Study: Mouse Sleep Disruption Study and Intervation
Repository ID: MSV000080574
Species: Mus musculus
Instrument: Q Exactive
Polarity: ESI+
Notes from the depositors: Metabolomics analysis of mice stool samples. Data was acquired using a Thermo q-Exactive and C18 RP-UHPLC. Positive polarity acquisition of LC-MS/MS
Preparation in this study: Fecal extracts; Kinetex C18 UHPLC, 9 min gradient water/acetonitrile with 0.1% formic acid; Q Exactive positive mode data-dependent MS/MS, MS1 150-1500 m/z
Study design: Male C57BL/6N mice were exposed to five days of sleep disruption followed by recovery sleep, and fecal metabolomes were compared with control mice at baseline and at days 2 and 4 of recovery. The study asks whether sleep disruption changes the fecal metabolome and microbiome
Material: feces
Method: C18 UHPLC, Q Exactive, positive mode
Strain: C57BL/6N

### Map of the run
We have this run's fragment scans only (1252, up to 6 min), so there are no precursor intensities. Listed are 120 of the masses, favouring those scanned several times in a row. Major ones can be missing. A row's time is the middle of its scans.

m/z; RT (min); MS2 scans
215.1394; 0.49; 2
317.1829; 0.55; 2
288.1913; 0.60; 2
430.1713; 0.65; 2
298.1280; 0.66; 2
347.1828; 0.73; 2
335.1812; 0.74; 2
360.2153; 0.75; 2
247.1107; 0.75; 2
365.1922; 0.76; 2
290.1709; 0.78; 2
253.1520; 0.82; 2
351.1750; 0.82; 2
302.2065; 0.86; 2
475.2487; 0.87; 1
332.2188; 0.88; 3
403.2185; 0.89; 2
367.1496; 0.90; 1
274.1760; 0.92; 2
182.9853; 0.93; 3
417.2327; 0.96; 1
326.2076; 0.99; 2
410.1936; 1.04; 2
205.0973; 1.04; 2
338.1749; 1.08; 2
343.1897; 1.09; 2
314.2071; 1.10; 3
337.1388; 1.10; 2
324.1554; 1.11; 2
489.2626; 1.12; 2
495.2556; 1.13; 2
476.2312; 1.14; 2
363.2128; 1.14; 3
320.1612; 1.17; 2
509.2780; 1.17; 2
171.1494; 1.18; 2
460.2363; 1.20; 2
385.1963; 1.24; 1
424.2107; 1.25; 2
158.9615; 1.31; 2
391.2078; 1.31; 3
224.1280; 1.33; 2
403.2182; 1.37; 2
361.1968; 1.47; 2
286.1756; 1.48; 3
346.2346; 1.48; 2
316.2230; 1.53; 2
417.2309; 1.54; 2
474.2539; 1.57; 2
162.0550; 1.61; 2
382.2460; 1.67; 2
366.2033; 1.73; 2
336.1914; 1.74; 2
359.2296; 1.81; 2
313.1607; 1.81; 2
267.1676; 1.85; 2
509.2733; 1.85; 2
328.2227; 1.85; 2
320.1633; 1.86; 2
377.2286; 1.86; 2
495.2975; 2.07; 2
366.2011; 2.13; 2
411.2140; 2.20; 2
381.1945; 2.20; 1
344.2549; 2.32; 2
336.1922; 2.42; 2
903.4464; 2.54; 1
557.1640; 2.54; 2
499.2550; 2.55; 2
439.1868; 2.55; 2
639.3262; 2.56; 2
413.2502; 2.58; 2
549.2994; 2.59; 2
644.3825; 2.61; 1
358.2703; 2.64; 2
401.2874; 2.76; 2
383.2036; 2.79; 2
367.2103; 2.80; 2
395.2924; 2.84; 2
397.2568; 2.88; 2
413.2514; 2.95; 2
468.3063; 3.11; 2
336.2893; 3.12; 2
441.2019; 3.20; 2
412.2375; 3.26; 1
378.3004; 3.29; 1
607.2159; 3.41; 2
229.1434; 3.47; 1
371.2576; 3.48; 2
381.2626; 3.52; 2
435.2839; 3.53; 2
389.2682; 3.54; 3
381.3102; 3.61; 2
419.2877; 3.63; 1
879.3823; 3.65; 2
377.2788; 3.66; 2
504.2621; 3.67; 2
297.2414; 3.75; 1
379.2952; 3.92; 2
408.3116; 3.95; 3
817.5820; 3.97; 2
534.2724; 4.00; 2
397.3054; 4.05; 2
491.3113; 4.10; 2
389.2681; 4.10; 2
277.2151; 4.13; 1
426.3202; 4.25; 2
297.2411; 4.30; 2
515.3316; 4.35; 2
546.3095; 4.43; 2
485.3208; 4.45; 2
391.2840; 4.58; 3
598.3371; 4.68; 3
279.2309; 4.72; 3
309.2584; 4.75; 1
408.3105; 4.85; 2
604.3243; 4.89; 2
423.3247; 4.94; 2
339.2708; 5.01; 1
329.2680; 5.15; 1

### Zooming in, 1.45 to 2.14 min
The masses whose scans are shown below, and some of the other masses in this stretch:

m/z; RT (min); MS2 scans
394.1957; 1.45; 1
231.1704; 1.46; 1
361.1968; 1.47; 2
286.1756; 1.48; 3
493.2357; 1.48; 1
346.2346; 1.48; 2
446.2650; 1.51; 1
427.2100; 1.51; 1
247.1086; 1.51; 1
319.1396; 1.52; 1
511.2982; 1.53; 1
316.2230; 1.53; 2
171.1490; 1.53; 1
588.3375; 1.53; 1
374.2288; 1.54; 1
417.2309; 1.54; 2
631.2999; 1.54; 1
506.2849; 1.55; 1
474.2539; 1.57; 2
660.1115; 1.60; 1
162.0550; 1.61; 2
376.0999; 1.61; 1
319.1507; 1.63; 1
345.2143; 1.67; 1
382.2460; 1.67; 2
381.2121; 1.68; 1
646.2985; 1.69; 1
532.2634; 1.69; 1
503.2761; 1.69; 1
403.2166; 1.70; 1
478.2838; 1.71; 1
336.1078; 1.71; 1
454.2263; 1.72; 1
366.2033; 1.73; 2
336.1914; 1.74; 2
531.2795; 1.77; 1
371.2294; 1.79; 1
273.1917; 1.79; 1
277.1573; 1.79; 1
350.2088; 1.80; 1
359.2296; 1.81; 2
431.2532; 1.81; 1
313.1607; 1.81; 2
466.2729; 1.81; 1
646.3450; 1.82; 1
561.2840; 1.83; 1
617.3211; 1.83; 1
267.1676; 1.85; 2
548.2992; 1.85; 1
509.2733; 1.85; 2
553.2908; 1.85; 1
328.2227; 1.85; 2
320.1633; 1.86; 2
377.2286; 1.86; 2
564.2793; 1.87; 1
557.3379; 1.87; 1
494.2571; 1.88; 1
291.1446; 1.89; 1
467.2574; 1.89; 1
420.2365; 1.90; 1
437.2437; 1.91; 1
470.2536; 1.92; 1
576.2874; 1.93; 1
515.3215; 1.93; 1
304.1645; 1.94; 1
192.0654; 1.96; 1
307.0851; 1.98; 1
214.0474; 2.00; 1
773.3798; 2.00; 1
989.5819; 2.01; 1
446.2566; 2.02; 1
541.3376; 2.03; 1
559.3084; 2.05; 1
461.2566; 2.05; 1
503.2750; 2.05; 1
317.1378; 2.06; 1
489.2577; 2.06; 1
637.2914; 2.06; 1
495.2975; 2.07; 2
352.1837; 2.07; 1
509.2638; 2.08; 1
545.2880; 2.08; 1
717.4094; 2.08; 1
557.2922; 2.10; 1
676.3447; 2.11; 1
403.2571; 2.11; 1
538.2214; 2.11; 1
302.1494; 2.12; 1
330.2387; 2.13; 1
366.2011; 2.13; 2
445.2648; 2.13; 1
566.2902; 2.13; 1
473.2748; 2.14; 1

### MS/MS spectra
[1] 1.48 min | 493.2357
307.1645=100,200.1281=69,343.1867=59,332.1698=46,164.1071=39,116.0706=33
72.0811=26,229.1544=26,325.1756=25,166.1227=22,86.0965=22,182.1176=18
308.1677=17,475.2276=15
Precursor loses H2O to 475.2276. Low-mass fragments fit 116.0706 C5H10NO2+, 86.0965 C5H12N+, 72.0811 C4H10N+. Commonly read as 86.0965 (leucine or isoleucine immonium), though other structures fit. Candidate ion formulas, none certain: C25H37N2O6S+, score 0.31.

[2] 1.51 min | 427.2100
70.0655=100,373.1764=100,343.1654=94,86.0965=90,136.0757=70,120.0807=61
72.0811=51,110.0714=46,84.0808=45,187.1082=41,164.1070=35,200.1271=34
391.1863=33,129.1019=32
Precursor loses 3 H2O to 373.1764. Low-mass fragments fit 86.0965 C5H12N+, 84.0808 C5H10N+, 72.0811 C4H10N+, 70.0655 C4H8N+. Commonly read as 86.0965 (leucine or isoleucine immonium), 84.0808 (lysine or pipecolate immonium), 70.0655 (proline immonium), though other structures fit. Candidate ion formulas, none certain: C20H31N2O8+, score 0.14.

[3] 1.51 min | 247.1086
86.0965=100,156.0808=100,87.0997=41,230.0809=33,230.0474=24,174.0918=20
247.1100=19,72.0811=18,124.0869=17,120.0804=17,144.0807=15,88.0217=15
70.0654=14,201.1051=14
Likely formula C13H14N2O3 ([M+H]+, ion C13H15N2O3+). (p = 0.95).
Annotated peaks: 247.1100 = C13H15N2O3+ (precursor); 230.0809 = C13H12NO3+ (loss of NH3); 174.0918 = C11H12NO+ (loss of C2H3NO2); 156.0808 = C11H10N+ (loss of C2H5NO3); 144.0807 = C10H10N+ (loss of C3H5NO3); 72.0811 = C4H10N+ (loss of C9H5NO3); 70.0654 = C4H8N+ (loss of C9H7NO3)
Chance of each structure for C13H14N2O3 [M+H]+: O=C(O)C1Cc2c([nH]c3ccccc23)C(CO)N1 21%; none of these 79%

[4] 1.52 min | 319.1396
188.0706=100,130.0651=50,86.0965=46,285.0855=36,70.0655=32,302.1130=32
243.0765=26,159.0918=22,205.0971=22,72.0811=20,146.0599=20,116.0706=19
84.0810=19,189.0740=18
Likely Asn-Trp, NC(=O)CC(N)C(=O)NC(Cc1c[nH]c2ccccc12)C(=O)O or a close isomer (C15H18N4O4, [M+H]+). (p = 0.73). Class: Carboxylic acids and derivatives.
Annotated peaks: 302.1130 = C15H16N3O4+ (loss of NH3); 243.0765 = C13H11N2O3+ (loss of C2H8N2O); 205.0971 = C11H13N2O2+ (loss of C4H6N2O2); 188.0706 = C11H10NO2+ (loss of C4H9N3O2); 159.0918 = C10H11N2+ (loss of C5H8N2O4); 146.0599 = C9H8NO+ (loss of C6H11N3O3); 130.0651 = C9H8N+ (loss of C6H11N3O4); 116.0706 = C5H10NO2+; 86.0965 = C5H12N+; 84.0810 = C5H10N+; 72.0811 = C4H10N+; 70.0655 = C4H8N+

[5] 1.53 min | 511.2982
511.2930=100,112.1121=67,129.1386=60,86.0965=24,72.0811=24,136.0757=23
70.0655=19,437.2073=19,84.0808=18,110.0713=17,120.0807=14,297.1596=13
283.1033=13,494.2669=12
Low-mass fragments fit 129.1386 C7H17N2+, 112.1121 C7H14N+, 86.0965 C5H12N+, 84.0808 C5H10N+, 72.0811 C4H10N+, 70.0655 C4H8N+. Commonly read as 86.0965 (leucine or isoleucine immonium), 84.0808 (lysine or pipecolate immonium), 70.0655 (proline immonium), though other structures fit.

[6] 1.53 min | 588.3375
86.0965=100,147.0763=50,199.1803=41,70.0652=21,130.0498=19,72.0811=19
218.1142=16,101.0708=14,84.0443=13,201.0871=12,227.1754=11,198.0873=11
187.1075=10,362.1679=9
Likely formula C25H45N7O9 ([M+H]+, ion C25H46N7O9+). (p = 0.89).
Annotated peaks: 362.1679 = C13H24N5O7+; 227.1754 = C12H23N2O2+; 199.1803 = C11H23N2O+; 198.0873 = C8H12N3O3+; 187.1075 = C8H15N2O3+; 147.0763 = C5H11N2O3+; 130.0498 = C5H8NO3+; 101.0708 = C4H9N2O+; 86.0965 = C5H12N+; 84.0443 = C4H6NO+; 72.0811 = C4H10N+; 70.0652 = C4H8N+

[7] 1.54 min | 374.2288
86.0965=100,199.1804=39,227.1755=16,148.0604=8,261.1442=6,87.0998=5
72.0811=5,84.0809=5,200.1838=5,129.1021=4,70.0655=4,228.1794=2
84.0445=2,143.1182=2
Tentatively Ile-Ile-Glu, CCC(C)C(N)C(=O)NC(C(=O)NC(CCC(=O)O)C(=O)O)C(C)CC or a related isomer (C17H31N3O6, [M+H]+). (p = 0.51).
Annotated peaks: 261.1442 = C11H21N2O5+ (loss of C6H11NO); 227.1755 = C12H23N2O2+ (loss of C5H9NO4); 199.1804 = C11H23N2O+ (loss of C6H9NO5); 148.0604 = C5H10NO4+; 129.1021 = C6H13N2O+; 86.0965 = C5H12N+; 84.0809 = C5H10N+; 72.0811 = C4H10N+; 70.0655 = C4H8N+
Chance of each structure for C17H31N3O6 [M+H]+: Ile-Ile-Glu, CCC(C)C(N)C(=O)NC(C(=O)NC(CCC(=O)O)C(=O)O)C(C)CC 16%; Leu-Leu-Glu, CC(C)CC(N)C(=O)NC(CC(C)C)C(=O)NC(CCC(=O)O)C(=O)O 10%; Ile-Leu-Glu, CCC(C)C(N)C(=O)NC(CC(C)C)C(=O)NC(CCC(=O)O)C(=O)O 7%; Leu-Ile-Glu, CCC(C)C(NC(=O)C(N)CC(C)C)C(=O)NC(CCC(=O)O)C(=O)O 5%; none of these 62%

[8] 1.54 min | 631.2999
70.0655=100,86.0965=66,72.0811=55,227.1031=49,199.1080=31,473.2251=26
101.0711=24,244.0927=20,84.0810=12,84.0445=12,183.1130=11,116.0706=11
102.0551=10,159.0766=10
Low-mass fragments fit 116.0706 C5H10NO2+, 102.0551 C4H8NO2+, 101.0711 C4H9N2O+, 86.0965 C5H12N+, 84.0810 C5H10N+, 84.0445 C4H6NO+, 72.0811 C4H10N+, 70.0655 C4H8N+. Commonly read as 86.0965 (leucine or isoleucine immonium), 70.0655 (proline immonium), though other structures fit.

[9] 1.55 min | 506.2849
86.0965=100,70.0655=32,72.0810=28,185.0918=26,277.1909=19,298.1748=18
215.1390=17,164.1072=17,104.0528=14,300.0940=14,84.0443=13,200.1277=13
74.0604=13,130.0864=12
Tentative composition C21H40N5O9+. (p = 0.65).
Annotated peaks: 298.1748 = C14H24N3O4+; 277.1909 = C16H25N2O2+; 215.1390 = C10H19N2O3+; 200.1277 = C10H18NO3+; 185.0918 = C8H13N2O3+; 164.1072 = C10H14NO+; 130.0864 = C6H12NO2+; 86.0965 = C5H12N+; 84.0443 = C4H6NO+; 74.0604 = C3H8NO+; 72.0810 = C4H10N+; 70.0655 = C4H8N+
Chance of each structure for C21H39N5O9 [M+H]+: CC(C)CC(NC(=O)C(NC(=O)C(N)C(C)O)C(C)O)C(=O)NC(C(=O)NC(C)C(=O)O)C(C)O (in silico) 11%; none of these 89%

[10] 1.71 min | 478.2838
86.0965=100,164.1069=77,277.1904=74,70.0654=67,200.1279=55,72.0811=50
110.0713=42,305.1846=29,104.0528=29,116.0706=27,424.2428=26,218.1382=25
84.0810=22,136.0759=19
Low-mass fragments fit 116.0706 C5H10NO2+, 86.0965 C5H12N+, 84.0810 C5H10N+, 72.0811 C4H10N+, 70.0654 C4H8N+. Commonly read as 86.0965 (leucine or isoleucine immonium), 84.0810 (lysine or pipecolate immonium), 70.0654 (proline immonium), though other structures fit.

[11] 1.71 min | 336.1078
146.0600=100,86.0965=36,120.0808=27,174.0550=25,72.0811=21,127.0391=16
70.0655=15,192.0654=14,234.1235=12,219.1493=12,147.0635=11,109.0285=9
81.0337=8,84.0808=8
Tentative composition C16H18NO7+. (p = 0.74).
Annotated peaks: 192.0654 = C10H10NO3+ (loss of C6H8O4); 174.0550 = C10H8NO2+ (loss of C6H10O5); 146.0600 = C9H8NO+ (loss of C7H10O6); 127.0391 = C6H7O3+; 109.0285 = C6H5O2+; 86.0965 = C5H12N+; 84.0808 = C5H10N+; 81.0337 = C5H5O+; 72.0811 = C4H10N+; 70.0655 = C4H8N+

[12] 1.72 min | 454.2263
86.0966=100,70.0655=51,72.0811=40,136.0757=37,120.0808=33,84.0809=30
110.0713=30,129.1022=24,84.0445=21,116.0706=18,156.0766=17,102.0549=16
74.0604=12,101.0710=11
Low-mass fragments fit 116.0706 C5H10NO2+, 102.0549 C4H8NO2+, 101.0710 C4H9N2O+, 86.0966 C5H12N+, 84.0809 C5H10N+, 84.0445 C4H6NO+, 74.0604 C3H8NO+, 72.0811 C4H10N+, 70.0655 C4H8N+. Commonly read as 86.0966 (leucine or isoleucine immonium), 84.0809 (lysine or pipecolate immonium), 84.0445 (glutamate or glutamine fragment), though other structures fit.

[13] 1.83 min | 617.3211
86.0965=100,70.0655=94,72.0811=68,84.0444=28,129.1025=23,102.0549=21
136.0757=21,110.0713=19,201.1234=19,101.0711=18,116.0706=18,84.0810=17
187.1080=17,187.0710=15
Low-mass fragments fit 116.0706 C5H10NO2+, 102.0549 C4H8NO2+, 101.0711 C4H9N2O+, 86.0965 C5H12N+, 84.0810 C5H10N+, 84.0444 C4H6NO+, 72.0811 C4H10N+, 70.0655 C4H8N+. Commonly read as 86.0965 (leucine or isoleucine immonium), 84.0810 (lysine or pipecolate immonium), 84.0444 (glutamate or glutamine fragment), though other structures fit.

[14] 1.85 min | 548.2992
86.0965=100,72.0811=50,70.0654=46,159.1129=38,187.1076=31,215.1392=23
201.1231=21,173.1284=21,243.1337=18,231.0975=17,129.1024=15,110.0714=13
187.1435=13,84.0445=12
Low-mass fragments fit 86.0965 C5H12N+, 84.0445 C4H6NO+, 72.0811 C4H10N+, 70.0654 C4H8N+. Commonly read as 86.0965 (leucine or isoleucine immonium), 70.0654 (proline immonium), though other structures fit.

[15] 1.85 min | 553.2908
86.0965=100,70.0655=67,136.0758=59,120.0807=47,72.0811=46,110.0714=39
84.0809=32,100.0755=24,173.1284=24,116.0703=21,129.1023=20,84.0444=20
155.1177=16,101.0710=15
Low-mass fragments fit 116.0703 C5H10NO2+, 101.0710 C4H9N2O+, 86.0965 C5H12N+, 84.0809 C5H10N+, 84.0444 C4H6NO+, 72.0811 C4H10N+, 70.0655 C4H8N+. Commonly read as 86.0965 (leucine or isoleucine immonium), 84.0809 (lysine or pipecolate immonium), 84.0444 (glutamate or glutamine fragment), though other structures fit.

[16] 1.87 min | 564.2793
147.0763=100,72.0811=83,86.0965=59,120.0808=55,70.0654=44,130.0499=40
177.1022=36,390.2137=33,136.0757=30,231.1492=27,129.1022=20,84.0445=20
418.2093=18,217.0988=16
Low-mass fragments fit 130.0499 C5H8NO3+, 86.0965 C5H12N+, 84.0445 C4H6NO+, 72.0811 C4H10N+, 70.0654 C4H8N+. Commonly read as 86.0965 (leucine or isoleucine immonium), 84.0445 (glutamate or glutamine fragment), 70.0654 (proline immonium), though other structures fit.

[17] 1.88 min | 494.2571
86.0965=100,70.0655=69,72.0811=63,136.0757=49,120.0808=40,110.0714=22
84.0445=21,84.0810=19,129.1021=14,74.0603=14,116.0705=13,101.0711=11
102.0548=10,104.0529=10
Low-mass fragments fit 116.0705 C5H10NO2+, 102.0548 C4H8NO2+, 101.0711 C4H9N2O+, 86.0965 C5H12N+, 84.0810 C5H10N+, 84.0445 C4H6NO+, 74.0603 C3H8NO+, 72.0811 C4H10N+, 70.0655 C4H8N+. Commonly read as 86.0965 (leucine or isoleucine immonium), 84.0810 (lysine or pipecolate immonium), 84.0445 (glutamate or glutamine fragment), though other structures fit.

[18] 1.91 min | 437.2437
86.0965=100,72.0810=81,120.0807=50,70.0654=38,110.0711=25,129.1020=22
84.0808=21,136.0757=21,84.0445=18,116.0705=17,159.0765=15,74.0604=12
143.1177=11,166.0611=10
Low-mass fragments fit 116.0705 C5H10NO2+, 86.0965 C5H12N+, 84.0808 C5H10N+, 84.0445 C4H6NO+, 74.0604 C3H8NO+, 72.0810 C4H10N+, 70.0654 C4H8N+. Commonly read as 86.0965 (leucine or isoleucine immonium), 84.0808 (lysine or pipecolate immonium), 84.0445 (glutamate or glutamine fragment), though other structures fit. Candidate ion formulas, none certain: C26H33N2O4+, score 0.44.

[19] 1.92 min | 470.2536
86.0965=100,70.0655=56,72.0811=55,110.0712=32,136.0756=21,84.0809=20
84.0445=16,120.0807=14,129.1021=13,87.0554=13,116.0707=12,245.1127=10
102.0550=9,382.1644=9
Low-mass fragments fit 116.0707 C5H10NO2+, 102.0550 C4H8NO2+, 87.0554 C3H7N2O+, 86.0965 C5H12N+, 84.0809 C5H10N+, 84.0445 C4H6NO+, 72.0811 C4H10N+, 70.0655 C4H8N+. Commonly read as 86.0965 (leucine or isoleucine immonium), 84.0809 (lysine or pipecolate immonium), 84.0445 (glutamate or glutamine fragment), though other structures fit.

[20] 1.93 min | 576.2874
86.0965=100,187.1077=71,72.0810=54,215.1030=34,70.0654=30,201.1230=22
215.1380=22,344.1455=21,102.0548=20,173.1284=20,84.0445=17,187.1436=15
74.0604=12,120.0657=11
Likely formula C24H41N5O11 ([M+H]+, ion C24H42N5O11+). A better scan would help confirm this. (p = 0.90).
Annotated peaks: 344.1455 = C14H22N3O7+; 215.1380 = C10H19N2O3+; 215.1030 = C9H15N2O4+; 201.1230 = C9H17N2O3+; 187.1436 = C9H19N2O2+; 187.1077 = C8H15N2O3+; 173.1284 = C8H17N2O2+; 102.0548 = C4H8NO2+; 86.0965 = C5H12N+; 84.0445 = C4H6NO+; 74.0604 = C3H8NO+; 72.0810 = C4H10N+; 70.0654 = C4H8N+

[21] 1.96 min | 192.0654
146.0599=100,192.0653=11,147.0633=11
[M+H]+ of C10H9NO3; best candidate, uncertain: 5-hydroxyindole-3-acetic acid, O=C(O)Cc1c[nH]c2ccc(O)cc12. (p = 0.52).
Annotated peaks: 192.0653 = C10H10NO3+ (precursor); 146.0599 = C9H8NO+ (loss of CH2O2)
Chance of each structure for C10H9NO3 [M+H]+: 5-hydroxyindole-3-acetic acid, O=C(O)Cc1c[nH]c2ccc(O)cc12 52%; (2-oxo-2,3-dihydro-1H-indol-3-yl)acetic acid, O=C(O)CC1C(O)=Nc2ccccc21 4%; none of these 44%

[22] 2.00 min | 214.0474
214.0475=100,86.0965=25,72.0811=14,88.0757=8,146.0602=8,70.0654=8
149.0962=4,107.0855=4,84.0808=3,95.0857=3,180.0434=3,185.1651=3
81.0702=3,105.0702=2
Comes out with scan 21, and the two masses fit one molecule, C10H9NO3, as [M+H]+ there and [M+Na]+ here. The ion is then C10H9NNaO3+.

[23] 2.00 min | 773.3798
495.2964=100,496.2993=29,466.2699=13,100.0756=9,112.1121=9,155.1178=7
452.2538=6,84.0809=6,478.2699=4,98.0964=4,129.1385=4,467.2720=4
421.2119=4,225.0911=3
Low-mass fragments fit 112.1121 C7H14N+, 84.0809 C5H10N+.

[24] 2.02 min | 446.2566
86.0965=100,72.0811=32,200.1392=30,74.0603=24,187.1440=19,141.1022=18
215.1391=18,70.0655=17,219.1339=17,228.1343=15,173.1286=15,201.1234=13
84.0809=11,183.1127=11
Tentative composition C19H36N5O7+. A better scan would help confirm this. (p = 0.60).
Annotated peaks: 228.1343 = C10H18N3O3+; 219.1339 = C9H19N2O4+; 215.1391 = C10H19N2O3+; 201.1234 = C9H17N2O3+; 200.1392 = C9H18N3O2+; 187.1440 = C9H19N2O2+; 183.1127 = C9H15N2O2+; 173.1286 = C8H17N2O2+; 141.1022 = C7H13N2O+; 86.0965 = C5H12N+; 84.0809 = C5H10N+; 74.0603 = C3H8NO+; 72.0811 = C4H10N+; 70.0655 = C4H8N+

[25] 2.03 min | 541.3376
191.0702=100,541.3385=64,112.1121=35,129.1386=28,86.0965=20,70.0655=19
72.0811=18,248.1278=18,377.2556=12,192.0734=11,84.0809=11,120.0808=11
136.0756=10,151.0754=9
Likely formula C30H44N4O5 ([M+H]+, ion C30H45N4O5+). (p = 0.88).
Annotated peaks: 541.3385 = C30H45N4O5+ (precursor); 377.2556 = C20H33N4O3+ (loss of C10H12O2); 248.1278 = C14H18NO3+; 191.0702 = C11H11O3+; 151.0754 = C9H11O2+; 136.0756 = C8H10NO+; 129.1386 = C7H17N2+; 112.1121 = C7H14N+; 86.0965 = C5H12N+; 84.0809 = C5H10N+; 72.0811 = C4H10N+; 70.0655 = C4H8N+

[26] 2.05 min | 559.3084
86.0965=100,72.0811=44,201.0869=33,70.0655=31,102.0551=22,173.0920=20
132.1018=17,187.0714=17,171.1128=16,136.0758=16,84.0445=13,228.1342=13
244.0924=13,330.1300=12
Likely formula C24H42N6O9 ([M+H]+, ion C24H43N6O9+). A better scan would help confirm this. (p = 0.72).
Annotated peaks: 330.1300 = C13H20N3O7+; 244.0924 = C9H14N3O5+; 228.1342 = C10H18N3O3+; 173.0920 = C7H13N2O3+; 171.1128 = C8H15N2O2+; 136.0758 = C8H10NO+; 132.1018 = C6H14NO2+; 102.0551 = C4H8NO2+; 86.0965 = C5H12N+; 84.0445 = C4H6NO+; 72.0811 = C4H10N+; 70.0655 = C4H8N+

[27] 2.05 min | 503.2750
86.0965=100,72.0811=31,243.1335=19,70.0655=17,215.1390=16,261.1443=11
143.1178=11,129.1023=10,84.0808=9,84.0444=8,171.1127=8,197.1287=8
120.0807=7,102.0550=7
Tentative composition C22H39N4O9+. A better scan would help confirm this. (p = 0.61).
Annotated peaks: 261.1443 = C11H21N2O5+; 243.1335 = C11H19N2O4+; 215.1390 = C10H19N2O3+; 197.1287 = C10H17N2O2+; 171.1127 = C8H15N2O2+; 143.1178 = C7H15N2O+; 129.1023 = C6H13N2O+; 102.0550 = C4H8NO2+; 86.0965 = C5H12N+; 84.0808 = C5H10N+; 84.0444 = C4H6NO+; 72.0811 = C4H10N+; 70.0655 = C4H8N+

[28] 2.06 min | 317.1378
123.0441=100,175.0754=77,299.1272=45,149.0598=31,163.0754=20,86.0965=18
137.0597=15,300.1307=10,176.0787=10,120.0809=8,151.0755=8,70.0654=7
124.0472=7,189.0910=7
Precursor loses H2O to 299.1272. Low-mass fragments fit 86.0965 C5H12N+, 70.0654 C4H8N+. Commonly read as 86.0965 (leucine or isoleucine immonium), though other structures fit.

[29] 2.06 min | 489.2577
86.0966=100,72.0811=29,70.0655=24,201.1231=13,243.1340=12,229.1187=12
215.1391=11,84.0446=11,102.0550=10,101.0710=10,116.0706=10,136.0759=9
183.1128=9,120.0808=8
The ion is C21H37N4O9+. A better scan would help confirm this. (p = 0.93).
Annotated peaks: 243.1340 = C11H19N2O4+; 229.1187 = C10H17N2O4+; 215.1391 = C10H19N2O3+; 201.1231 = C9H17N2O3+; 183.1128 = C9H15N2O2+; 136.0759 = C8H10NO+; 116.0706 = C5H10NO2+; 102.0550 = C4H8NO2+; 101.0710 = C4H9N2O+; 86.0966 = C5H12N+; 84.0446 = C4H6NO+; 72.0811 = C4H10N+; 70.0655 = C4H8N+

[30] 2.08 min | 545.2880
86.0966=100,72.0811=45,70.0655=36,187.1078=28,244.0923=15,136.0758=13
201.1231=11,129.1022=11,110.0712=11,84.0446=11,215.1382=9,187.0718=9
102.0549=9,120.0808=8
Likely formula C23H40N6O9 ([M+H]+, ion C23H41N6O9+). A better scan would help confirm this. (p = 0.75).
Annotated peaks: 244.0923 = C9H14N3O5+; 215.1382 = C10H19N2O3+; 201.1231 = C9H17N2O3+; 187.1078 = C8H15N2O3+; 136.0758 = C8H10NO+; 129.1022 = C6H13N2O+; 110.0712 = C5H8N3+; 102.0549 = C4H8NO2+; 86.0966 = C5H12N+; 84.0446 = C4H6NO+; 72.0811 = C4H10N+; 70.0655 = C4H8N+

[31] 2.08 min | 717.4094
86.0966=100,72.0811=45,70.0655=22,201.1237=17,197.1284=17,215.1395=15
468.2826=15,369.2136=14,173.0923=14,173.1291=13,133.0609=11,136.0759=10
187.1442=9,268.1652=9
Low-mass fragments fit 86.0966 C5H12N+, 72.0811 C4H10N+, 70.0655 C4H8N+. Commonly read as 86.0966 (leucine or isoleucine immonium), 70.0655 (proline immonium), though other structures fit.

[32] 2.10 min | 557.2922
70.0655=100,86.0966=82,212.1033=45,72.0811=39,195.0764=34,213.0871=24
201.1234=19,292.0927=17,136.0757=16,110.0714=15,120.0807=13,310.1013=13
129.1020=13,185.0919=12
Likely formula C24H40N6O9 ([M+H]+, ion C24H41N6O9+). (p = 0.74).
Annotated peaks: 292.0927 = C13H14N3O5+; 212.1033 = C9H14N3O3+; 201.1234 = C9H17N2O3+; 195.0764 = C9H11N2O3+; 185.0919 = C8H13N2O3+; 136.0757 = C8H10NO+; 129.1020 = C6H13N2O+; 110.0714 = C5H8N3+; 86.0966 = C5H12N+; 72.0811 = C4H10N+; 70.0655 = C4H8N+

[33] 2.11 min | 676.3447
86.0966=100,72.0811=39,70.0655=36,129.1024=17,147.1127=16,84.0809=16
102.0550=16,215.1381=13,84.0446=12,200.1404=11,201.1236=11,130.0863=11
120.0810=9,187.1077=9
Low-mass fragments fit 102.0550 C4H8NO2+, 86.0966 C5H12N+, 84.0809 C5H10N+, 84.0446 C4H6NO+, 72.0811 C4H10N+, 70.0655 C4H8N+. Commonly read as 86.0966 (leucine or isoleucine immonium), 84.0809 (lysine or pipecolate immonium), 70.0655 (proline immonium), though other structures fit.

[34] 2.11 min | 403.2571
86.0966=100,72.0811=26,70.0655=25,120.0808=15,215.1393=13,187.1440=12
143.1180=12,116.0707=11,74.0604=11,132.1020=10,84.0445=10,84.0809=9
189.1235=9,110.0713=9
Likely formula C18H34N4O6 ([M+H]+, ion C18H35N4O6+). (p = 0.90).
Annotated peaks: 215.1393 = C10H19N2O3+ (loss of C8H16N2O3); 189.1235 = C8H17N2O3+; 187.1440 = C9H19N2O2+; 143.1180 = C7H15N2O+; 132.1020 = C6H14NO2+; 116.0707 = C5H10NO2+; 110.0713 = C5H8N3+; 86.0966 = C5H12N+; 84.0809 = C5H10N+; 84.0445 = C4H6NO+; 74.0604 = C3H8NO+; 72.0811 = C4H10N+; 70.0655 = C4H8N+

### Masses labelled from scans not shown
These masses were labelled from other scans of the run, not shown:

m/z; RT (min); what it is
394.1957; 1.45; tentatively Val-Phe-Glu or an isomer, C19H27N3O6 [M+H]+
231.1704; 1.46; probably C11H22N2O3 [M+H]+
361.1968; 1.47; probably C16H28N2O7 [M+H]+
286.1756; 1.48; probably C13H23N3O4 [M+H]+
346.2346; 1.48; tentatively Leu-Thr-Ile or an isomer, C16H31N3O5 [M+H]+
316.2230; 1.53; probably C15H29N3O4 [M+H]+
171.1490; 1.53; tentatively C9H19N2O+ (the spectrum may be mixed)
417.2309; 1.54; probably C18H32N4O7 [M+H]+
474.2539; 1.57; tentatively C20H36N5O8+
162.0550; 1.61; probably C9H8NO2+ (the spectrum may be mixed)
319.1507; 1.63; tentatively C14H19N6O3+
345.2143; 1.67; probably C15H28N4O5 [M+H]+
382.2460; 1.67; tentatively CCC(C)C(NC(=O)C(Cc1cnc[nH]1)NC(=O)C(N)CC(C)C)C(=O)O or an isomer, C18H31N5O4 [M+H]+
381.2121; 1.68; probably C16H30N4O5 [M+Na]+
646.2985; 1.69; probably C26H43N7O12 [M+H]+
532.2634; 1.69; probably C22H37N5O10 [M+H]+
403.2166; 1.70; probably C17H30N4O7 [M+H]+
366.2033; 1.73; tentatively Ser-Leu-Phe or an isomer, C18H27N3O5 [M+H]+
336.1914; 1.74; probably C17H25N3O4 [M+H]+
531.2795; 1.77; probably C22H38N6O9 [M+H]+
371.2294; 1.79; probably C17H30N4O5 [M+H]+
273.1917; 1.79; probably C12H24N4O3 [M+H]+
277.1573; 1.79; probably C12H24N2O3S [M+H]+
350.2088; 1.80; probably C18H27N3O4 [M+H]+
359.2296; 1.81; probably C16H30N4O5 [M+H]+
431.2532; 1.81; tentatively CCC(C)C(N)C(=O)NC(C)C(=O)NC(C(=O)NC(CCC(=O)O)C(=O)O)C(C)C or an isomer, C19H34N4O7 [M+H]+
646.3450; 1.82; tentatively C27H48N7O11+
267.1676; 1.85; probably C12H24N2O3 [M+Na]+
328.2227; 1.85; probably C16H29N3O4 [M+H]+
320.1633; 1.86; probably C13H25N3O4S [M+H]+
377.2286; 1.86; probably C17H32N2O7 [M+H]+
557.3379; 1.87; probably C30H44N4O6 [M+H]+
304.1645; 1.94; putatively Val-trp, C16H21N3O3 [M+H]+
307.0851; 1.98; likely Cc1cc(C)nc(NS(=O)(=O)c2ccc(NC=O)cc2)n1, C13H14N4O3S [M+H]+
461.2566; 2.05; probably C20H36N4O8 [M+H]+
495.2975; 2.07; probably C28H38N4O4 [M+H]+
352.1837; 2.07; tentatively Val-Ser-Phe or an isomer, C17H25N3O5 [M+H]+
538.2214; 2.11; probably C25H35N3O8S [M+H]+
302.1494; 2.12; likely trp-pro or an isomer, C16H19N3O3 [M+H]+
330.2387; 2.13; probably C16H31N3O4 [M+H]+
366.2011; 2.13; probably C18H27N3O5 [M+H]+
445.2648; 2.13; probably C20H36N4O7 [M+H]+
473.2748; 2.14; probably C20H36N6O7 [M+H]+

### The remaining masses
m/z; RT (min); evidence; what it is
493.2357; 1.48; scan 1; not assigned
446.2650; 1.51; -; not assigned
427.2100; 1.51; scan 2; not assigned
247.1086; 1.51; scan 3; probably C13H14N2O3 [M+H]+
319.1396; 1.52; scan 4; likely Asn-Trp or an isomer, C15H18N4O4 [M+H]+
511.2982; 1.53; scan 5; not assigned
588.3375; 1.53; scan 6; probably C25H45N7O9 [M+H]+
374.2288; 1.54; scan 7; tentatively Ile-Ile-Glu or an isomer, C17H31N3O6 [M+H]+
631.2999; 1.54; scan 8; not assigned
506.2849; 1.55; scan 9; tentatively C21H40N5O9+
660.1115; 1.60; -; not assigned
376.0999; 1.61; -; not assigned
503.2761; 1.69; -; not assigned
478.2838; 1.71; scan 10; not assigned
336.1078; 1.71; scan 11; tentatively C16H18NO7+
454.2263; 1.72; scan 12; not assigned
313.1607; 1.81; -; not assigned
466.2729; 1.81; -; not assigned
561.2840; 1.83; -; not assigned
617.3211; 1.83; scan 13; not assigned
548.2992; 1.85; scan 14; not assigned
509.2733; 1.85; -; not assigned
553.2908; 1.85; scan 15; not assigned
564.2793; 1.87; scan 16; not assigned
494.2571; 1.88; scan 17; not assigned
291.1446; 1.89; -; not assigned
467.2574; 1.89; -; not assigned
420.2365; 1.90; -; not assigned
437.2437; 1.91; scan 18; not assigned
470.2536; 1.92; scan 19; not assigned
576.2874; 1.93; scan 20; probably C24H41N5O11 [M+H]+
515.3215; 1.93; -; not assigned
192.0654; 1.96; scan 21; tentatively 5-hydroxyindole-3-acetic acid, C10H9NO3 [M+H]+
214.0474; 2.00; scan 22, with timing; probably [M+Na]+ of the molecule that gives 192.0654 (tentatively 5-hydroxyindole-3-acetic acid)
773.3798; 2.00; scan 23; not assigned
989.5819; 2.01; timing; probably [2M+H]+ of the molecule that gives 495.2975 (C28H38N4O4)
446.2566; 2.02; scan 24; tentatively C19H36N5O7+
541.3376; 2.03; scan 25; probably C30H44N4O5 [M+H]+
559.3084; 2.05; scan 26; probably C24H42N6O9 [M+H]+
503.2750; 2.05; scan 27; tentatively C22H39N4O9+
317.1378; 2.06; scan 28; not assigned
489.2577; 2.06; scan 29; probably C21H37N4O9+
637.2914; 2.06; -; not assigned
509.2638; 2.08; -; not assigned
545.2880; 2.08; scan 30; probably C23H40N6O9 [M+H]+
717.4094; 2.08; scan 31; not assigned
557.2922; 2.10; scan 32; probably C24H40N6O9 [M+H]+
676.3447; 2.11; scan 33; not assigned
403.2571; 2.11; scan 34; probably C18H34N4O6 [M+H]+
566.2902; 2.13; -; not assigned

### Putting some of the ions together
- At 1.96 min, 2 masses probably come from one molecule, tentatively 5-hydroxyindole-3-acetic acid (C10H9NO3): 192.0654 [M+H]+ and 214.0474 [M+Na]+.
- At 2.07 min, 2 masses probably come from one molecule, C28H38N4O4: 495.2975 [M+H]+ and 989.5819 [2M+H]+.